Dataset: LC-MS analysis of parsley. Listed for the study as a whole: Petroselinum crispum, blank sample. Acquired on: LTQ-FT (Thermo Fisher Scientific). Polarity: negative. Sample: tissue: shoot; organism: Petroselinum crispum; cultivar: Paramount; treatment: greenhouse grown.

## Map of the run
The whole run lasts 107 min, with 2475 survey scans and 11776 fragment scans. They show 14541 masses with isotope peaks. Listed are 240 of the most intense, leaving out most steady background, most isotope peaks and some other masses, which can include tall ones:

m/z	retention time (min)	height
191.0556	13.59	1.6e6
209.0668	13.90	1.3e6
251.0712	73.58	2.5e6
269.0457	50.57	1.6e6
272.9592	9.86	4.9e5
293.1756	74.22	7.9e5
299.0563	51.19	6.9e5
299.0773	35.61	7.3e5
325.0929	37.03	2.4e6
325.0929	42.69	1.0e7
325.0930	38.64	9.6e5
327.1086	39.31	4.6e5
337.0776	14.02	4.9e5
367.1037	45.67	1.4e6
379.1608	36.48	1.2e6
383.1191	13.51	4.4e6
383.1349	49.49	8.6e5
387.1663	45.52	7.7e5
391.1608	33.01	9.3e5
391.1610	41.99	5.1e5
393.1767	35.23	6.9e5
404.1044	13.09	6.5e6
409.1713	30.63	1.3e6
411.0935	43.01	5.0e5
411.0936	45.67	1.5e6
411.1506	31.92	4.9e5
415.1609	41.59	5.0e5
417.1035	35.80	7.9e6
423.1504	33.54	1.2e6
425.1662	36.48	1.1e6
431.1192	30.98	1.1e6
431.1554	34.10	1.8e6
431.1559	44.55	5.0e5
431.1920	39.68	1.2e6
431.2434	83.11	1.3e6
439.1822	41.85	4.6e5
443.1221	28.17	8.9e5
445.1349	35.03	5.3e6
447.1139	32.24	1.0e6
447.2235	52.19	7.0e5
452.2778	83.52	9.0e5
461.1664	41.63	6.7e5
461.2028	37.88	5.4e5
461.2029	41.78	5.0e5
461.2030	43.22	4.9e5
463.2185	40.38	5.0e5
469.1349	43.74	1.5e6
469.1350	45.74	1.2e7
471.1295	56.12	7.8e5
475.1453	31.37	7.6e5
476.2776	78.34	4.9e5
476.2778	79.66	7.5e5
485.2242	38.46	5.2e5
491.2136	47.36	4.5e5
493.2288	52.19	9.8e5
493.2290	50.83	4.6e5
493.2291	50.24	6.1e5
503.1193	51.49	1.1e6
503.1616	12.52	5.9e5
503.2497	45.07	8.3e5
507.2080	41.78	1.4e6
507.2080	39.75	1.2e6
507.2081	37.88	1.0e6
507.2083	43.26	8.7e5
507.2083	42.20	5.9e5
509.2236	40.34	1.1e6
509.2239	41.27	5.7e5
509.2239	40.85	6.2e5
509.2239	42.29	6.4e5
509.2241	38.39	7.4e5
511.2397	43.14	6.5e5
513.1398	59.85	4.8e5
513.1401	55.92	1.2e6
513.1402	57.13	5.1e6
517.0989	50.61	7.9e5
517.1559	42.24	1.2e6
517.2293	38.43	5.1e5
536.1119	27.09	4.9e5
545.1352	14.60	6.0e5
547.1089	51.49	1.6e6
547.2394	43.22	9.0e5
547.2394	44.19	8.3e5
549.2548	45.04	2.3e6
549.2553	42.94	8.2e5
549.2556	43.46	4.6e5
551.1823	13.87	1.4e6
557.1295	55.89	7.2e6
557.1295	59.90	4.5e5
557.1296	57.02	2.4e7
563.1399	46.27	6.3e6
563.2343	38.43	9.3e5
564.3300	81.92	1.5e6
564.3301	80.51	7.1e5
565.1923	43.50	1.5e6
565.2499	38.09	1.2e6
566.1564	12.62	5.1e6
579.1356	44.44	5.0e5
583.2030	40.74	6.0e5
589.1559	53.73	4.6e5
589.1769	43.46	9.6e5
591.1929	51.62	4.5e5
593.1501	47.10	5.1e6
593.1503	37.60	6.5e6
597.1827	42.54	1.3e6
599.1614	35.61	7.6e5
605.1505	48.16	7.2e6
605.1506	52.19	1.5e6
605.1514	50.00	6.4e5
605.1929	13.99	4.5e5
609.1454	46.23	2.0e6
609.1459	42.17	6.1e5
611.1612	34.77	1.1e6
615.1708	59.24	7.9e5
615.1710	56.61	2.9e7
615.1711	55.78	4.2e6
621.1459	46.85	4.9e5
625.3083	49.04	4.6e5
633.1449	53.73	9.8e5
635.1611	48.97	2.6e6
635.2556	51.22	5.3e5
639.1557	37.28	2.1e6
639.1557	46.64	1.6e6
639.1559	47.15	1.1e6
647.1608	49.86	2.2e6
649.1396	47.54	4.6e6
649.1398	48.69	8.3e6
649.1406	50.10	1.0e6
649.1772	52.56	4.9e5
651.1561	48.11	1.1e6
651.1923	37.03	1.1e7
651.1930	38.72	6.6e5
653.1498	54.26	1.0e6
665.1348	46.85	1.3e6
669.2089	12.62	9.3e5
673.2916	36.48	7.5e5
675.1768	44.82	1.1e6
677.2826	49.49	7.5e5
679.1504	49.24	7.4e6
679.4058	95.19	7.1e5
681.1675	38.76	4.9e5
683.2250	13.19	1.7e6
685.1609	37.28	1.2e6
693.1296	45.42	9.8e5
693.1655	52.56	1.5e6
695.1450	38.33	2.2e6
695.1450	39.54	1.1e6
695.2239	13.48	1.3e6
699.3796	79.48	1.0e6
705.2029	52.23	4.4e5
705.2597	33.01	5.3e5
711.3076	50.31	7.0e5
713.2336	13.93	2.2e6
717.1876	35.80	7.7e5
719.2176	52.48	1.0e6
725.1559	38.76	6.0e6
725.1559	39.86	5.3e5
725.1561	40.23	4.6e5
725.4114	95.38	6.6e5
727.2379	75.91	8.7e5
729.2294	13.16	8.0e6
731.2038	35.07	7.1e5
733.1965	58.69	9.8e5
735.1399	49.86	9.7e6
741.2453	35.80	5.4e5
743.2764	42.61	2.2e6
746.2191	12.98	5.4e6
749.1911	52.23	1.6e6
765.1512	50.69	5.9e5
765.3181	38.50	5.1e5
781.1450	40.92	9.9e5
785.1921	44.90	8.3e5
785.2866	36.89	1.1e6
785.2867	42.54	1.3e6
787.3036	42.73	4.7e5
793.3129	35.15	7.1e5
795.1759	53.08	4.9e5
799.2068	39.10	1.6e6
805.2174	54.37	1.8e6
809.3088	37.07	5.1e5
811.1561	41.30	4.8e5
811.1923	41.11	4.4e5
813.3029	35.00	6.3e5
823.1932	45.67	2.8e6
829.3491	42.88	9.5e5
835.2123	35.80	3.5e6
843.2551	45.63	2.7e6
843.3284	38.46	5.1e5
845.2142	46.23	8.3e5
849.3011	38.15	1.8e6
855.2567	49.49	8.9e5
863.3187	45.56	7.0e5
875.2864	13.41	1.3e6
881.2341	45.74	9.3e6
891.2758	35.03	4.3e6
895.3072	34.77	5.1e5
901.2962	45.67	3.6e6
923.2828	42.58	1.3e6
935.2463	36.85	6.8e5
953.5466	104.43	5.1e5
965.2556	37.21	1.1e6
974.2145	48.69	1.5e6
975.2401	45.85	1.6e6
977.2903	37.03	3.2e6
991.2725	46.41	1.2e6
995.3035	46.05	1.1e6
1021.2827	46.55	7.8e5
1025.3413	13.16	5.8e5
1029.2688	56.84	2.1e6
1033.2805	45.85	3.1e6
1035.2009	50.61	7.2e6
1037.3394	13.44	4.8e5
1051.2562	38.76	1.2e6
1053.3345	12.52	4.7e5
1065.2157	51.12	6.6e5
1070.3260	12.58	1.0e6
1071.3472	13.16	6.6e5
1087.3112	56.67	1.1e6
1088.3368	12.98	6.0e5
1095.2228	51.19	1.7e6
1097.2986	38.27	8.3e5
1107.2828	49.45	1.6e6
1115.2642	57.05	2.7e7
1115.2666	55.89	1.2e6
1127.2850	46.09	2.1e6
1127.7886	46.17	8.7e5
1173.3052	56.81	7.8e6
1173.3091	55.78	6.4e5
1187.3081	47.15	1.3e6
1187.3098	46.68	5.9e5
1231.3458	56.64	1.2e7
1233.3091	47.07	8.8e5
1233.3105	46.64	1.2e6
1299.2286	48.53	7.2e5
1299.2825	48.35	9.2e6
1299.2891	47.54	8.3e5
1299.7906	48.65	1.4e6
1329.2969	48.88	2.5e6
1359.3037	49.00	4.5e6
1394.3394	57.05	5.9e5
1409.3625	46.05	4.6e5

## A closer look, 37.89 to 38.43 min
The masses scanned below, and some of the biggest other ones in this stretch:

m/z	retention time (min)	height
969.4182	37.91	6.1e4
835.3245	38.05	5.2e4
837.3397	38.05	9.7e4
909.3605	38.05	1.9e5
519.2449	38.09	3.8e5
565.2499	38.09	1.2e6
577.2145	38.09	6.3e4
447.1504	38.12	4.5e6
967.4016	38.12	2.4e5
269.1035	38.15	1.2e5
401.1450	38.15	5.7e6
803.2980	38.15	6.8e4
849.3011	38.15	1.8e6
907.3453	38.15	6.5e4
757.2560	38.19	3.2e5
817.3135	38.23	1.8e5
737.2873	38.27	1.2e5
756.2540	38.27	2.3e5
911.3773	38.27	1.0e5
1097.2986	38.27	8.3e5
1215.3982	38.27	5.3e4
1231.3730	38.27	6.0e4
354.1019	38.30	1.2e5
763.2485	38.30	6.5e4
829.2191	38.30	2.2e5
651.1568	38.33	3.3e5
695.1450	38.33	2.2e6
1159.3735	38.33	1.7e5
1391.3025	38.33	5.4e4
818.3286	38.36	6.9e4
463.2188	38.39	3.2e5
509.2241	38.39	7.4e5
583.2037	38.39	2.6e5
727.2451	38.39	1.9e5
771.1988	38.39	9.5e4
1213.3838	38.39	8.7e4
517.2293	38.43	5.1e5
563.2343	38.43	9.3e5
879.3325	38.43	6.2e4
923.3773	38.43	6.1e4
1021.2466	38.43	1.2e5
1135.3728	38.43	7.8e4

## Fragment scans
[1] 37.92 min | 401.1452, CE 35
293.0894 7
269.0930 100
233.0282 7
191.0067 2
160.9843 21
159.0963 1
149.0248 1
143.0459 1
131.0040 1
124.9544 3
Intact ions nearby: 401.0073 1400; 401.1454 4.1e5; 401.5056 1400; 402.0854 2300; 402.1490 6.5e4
Ion formula C18H25O10-; adduct and structure open. A better scan would help confirm this. Much of the strong signal is not assigned to this ion.

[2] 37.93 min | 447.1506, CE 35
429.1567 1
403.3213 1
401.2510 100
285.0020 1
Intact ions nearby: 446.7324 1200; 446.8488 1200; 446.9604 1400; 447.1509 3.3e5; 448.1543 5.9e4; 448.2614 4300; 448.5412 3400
Comes out with scan 1, and the two masses fit one molecule, C18H26O10, as [M-H]- there and [M+HCOO]- here. That would make the ion C19H27O12-.

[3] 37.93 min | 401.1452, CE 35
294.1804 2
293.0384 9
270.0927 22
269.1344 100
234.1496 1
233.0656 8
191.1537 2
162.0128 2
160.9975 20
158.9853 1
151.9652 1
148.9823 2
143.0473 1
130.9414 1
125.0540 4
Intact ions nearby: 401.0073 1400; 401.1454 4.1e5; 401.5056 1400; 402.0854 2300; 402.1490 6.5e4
Ion formula C18H25O10-; adduct and structure open. A better scan would help confirm this. Much of the strong signal is not assigned to this ion.

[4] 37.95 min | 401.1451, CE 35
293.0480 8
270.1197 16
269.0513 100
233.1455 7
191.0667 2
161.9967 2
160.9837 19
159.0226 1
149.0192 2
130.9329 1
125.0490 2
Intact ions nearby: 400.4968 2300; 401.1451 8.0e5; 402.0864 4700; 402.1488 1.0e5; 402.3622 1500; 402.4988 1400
Ion formula C18H25O10-; adduct and structure open. A better scan would help confirm this. Confidence 0.94.
Annotated peaks: 269.0513: C8H13O10- loss of C10H12

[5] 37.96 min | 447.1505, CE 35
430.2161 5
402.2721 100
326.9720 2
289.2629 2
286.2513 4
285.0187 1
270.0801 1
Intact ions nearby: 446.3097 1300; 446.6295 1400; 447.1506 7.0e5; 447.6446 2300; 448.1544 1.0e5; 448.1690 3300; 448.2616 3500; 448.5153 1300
Appears at about the same time as scan 1, and together they fit one molecule, C18H26O10, as [M-H]- there and [M+HCOO]- here. So this ion is probably C19H27O12-.

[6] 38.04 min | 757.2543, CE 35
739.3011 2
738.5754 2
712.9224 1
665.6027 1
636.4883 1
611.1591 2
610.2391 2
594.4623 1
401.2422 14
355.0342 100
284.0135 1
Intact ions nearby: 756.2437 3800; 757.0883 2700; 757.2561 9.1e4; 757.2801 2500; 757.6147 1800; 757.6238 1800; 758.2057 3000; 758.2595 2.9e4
Tentative composition C34H45O19-. A better scan would help confirm this.

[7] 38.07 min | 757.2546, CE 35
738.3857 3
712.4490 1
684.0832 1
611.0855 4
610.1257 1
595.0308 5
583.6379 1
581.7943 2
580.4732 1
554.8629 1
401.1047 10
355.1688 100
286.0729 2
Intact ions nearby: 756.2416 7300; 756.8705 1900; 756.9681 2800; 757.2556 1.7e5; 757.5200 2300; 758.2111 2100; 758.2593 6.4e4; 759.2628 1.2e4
Tentative composition C34H45O19-. A better scan would help confirm this.

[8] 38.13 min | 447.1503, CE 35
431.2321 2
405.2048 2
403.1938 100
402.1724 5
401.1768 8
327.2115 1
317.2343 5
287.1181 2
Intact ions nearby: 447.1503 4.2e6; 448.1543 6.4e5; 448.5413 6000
This mass peaks at the same time as that of scan 1, and together they fit one molecule, C18H26O10, as [M-H]- there and [M+HCOO]- here. That would make the ion C19H27O12-.

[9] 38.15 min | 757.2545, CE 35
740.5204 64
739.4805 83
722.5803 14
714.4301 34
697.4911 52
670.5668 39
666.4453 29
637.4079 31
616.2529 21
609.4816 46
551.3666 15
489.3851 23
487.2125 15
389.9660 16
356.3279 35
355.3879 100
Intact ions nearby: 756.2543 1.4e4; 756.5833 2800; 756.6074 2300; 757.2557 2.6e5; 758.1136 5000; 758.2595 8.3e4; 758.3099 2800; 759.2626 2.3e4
Tentative composition C34H45O19-. A better scan would help confirm this. Much of the strong signal is not assigned to this ion.

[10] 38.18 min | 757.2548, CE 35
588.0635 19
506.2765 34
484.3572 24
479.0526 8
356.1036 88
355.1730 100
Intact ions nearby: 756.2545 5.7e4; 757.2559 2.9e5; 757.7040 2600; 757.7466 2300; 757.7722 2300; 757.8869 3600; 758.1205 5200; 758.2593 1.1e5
Tentative composition C34H45O19-. A better scan would help confirm this.

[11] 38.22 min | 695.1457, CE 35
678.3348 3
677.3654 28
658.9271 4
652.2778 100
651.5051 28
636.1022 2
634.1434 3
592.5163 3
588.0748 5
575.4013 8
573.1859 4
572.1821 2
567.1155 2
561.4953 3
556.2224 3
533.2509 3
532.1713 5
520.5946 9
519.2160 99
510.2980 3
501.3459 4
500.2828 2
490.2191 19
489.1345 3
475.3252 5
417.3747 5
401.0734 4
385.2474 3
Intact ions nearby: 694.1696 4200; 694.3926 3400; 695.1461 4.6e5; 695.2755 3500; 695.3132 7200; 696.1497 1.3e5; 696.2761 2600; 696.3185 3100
Tentative composition C30H31O19-. A better scan would help confirm this. Much of the strong signal is not assigned to this ion.

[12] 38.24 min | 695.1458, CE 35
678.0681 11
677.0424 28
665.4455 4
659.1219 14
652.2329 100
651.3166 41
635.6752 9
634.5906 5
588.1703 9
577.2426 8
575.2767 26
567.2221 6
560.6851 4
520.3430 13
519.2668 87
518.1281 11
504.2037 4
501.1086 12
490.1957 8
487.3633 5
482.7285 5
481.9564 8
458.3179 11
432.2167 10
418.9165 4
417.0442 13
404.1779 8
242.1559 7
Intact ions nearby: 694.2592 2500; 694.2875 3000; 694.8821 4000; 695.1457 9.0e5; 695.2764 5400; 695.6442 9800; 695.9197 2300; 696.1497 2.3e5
Tentative composition C30H31O19-. A better scan would help confirm this. Much of the strong signal is not assigned to this ion.

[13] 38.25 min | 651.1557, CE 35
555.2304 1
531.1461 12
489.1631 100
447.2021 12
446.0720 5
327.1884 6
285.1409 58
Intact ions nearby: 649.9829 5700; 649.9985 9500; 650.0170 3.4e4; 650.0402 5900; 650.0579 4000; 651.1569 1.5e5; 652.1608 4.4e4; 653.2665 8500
Tentative composition C29H31O17-. A better scan would help confirm this.

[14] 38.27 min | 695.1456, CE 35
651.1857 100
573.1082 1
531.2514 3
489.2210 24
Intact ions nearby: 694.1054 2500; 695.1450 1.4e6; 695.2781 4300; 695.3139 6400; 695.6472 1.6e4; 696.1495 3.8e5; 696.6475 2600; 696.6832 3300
Tentative composition C30H31O19-. A better scan would help confirm this. Much of the strong signal is not assigned to this ion.

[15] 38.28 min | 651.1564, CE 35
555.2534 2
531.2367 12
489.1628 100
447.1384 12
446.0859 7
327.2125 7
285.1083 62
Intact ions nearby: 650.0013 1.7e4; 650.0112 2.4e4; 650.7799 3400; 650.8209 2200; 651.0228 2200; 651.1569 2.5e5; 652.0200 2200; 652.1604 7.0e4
Tentative composition C29H31O17-. A better scan would help confirm this.

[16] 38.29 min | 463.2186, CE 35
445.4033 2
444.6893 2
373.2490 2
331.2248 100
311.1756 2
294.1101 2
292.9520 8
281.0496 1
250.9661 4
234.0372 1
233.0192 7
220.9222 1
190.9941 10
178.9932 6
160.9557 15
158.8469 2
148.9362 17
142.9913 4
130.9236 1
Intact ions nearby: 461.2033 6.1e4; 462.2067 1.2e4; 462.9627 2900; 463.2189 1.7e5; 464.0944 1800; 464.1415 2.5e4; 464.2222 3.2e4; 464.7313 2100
Tentative composition C21H35O11-. A better scan would help confirm this. Much of the strong signal is not assigned to this ion.

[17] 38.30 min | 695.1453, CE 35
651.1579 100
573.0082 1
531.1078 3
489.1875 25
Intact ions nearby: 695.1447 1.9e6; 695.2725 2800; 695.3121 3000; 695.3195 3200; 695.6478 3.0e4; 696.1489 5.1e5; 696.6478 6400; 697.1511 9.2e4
Tentative composition C30H31O19-. Confidence 0.54.
Annotated peaks: 651.1579: C29H31O17- loss of CO2

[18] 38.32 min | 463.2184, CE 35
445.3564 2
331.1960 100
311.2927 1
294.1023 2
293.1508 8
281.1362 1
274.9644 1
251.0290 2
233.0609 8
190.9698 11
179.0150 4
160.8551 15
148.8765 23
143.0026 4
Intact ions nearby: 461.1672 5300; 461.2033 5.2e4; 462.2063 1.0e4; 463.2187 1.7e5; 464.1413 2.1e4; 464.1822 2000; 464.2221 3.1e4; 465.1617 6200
Tentative composition C21H35O11-. A better scan would help confirm this.

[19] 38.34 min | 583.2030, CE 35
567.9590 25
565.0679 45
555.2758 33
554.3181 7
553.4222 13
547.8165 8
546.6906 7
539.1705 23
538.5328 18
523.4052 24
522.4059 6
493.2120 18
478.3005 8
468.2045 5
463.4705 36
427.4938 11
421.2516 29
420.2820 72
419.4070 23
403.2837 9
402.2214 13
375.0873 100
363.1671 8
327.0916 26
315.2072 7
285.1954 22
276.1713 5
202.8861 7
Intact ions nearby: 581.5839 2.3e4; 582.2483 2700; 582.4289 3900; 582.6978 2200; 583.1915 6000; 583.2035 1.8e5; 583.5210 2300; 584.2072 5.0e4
Tentative composition C27H35O14-. A better scan would help confirm this. Much of the strong signal is not assigned to this ion.

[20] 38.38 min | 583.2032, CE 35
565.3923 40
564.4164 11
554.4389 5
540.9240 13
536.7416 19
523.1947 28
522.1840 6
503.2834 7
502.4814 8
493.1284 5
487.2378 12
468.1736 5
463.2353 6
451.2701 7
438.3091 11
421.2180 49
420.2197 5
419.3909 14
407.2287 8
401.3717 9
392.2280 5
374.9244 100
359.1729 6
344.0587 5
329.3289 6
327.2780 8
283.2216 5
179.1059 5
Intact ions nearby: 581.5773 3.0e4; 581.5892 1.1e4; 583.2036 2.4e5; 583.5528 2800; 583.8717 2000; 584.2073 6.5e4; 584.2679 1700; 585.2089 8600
Tentative composition C27H35O14-. A better scan would help confirm this. Much of the strong signal is not assigned to this ion.

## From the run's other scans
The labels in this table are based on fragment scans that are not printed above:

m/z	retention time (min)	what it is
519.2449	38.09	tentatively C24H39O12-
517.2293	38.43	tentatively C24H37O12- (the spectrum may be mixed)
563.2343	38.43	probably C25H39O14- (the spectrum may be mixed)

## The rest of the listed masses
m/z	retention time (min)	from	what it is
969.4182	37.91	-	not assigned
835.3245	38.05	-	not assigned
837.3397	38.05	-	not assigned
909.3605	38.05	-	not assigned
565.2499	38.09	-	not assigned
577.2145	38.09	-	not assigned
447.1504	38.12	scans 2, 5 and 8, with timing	probably [M+HCOO]- of the molecule that gives 401.1450 (C18H26O10)
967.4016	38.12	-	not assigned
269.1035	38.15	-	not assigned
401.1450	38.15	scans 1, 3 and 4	probably C18H25O10- (the spectrum may be mixed), which with 447.1504 and 803.2980 fits [M-H]- of C18H26O10
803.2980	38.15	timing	probably [2M-H]- of the molecule that gives 401.1450 (C18H26O10)
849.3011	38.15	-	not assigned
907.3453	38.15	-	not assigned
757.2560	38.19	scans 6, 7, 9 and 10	tentatively C34H45O19-
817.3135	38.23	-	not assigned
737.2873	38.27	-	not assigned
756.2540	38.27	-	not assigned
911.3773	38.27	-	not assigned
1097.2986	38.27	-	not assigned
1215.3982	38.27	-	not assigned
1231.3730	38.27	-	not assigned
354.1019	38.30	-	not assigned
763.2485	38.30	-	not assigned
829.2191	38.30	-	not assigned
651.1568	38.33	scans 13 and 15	tentatively C29H31O17-
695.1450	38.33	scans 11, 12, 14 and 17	tentatively C30H31O19- (the spectrum may be mixed)
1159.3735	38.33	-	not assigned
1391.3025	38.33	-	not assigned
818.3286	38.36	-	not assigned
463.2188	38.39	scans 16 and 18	tentatively C21H35O11- (the spectrum may be mixed)
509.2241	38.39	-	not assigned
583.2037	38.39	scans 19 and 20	tentatively C27H35O14- (the spectrum may be mixed)
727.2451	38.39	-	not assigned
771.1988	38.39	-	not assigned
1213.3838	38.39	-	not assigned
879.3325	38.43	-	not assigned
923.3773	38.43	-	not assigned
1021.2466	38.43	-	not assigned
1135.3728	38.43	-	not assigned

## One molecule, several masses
- At 38.15 min, 3 masses probably come from one molecule, C18H26O10: 401.1450 [M-H]-, 447.1504 [M+HCOO]- and 803.2980 [2M-H]-.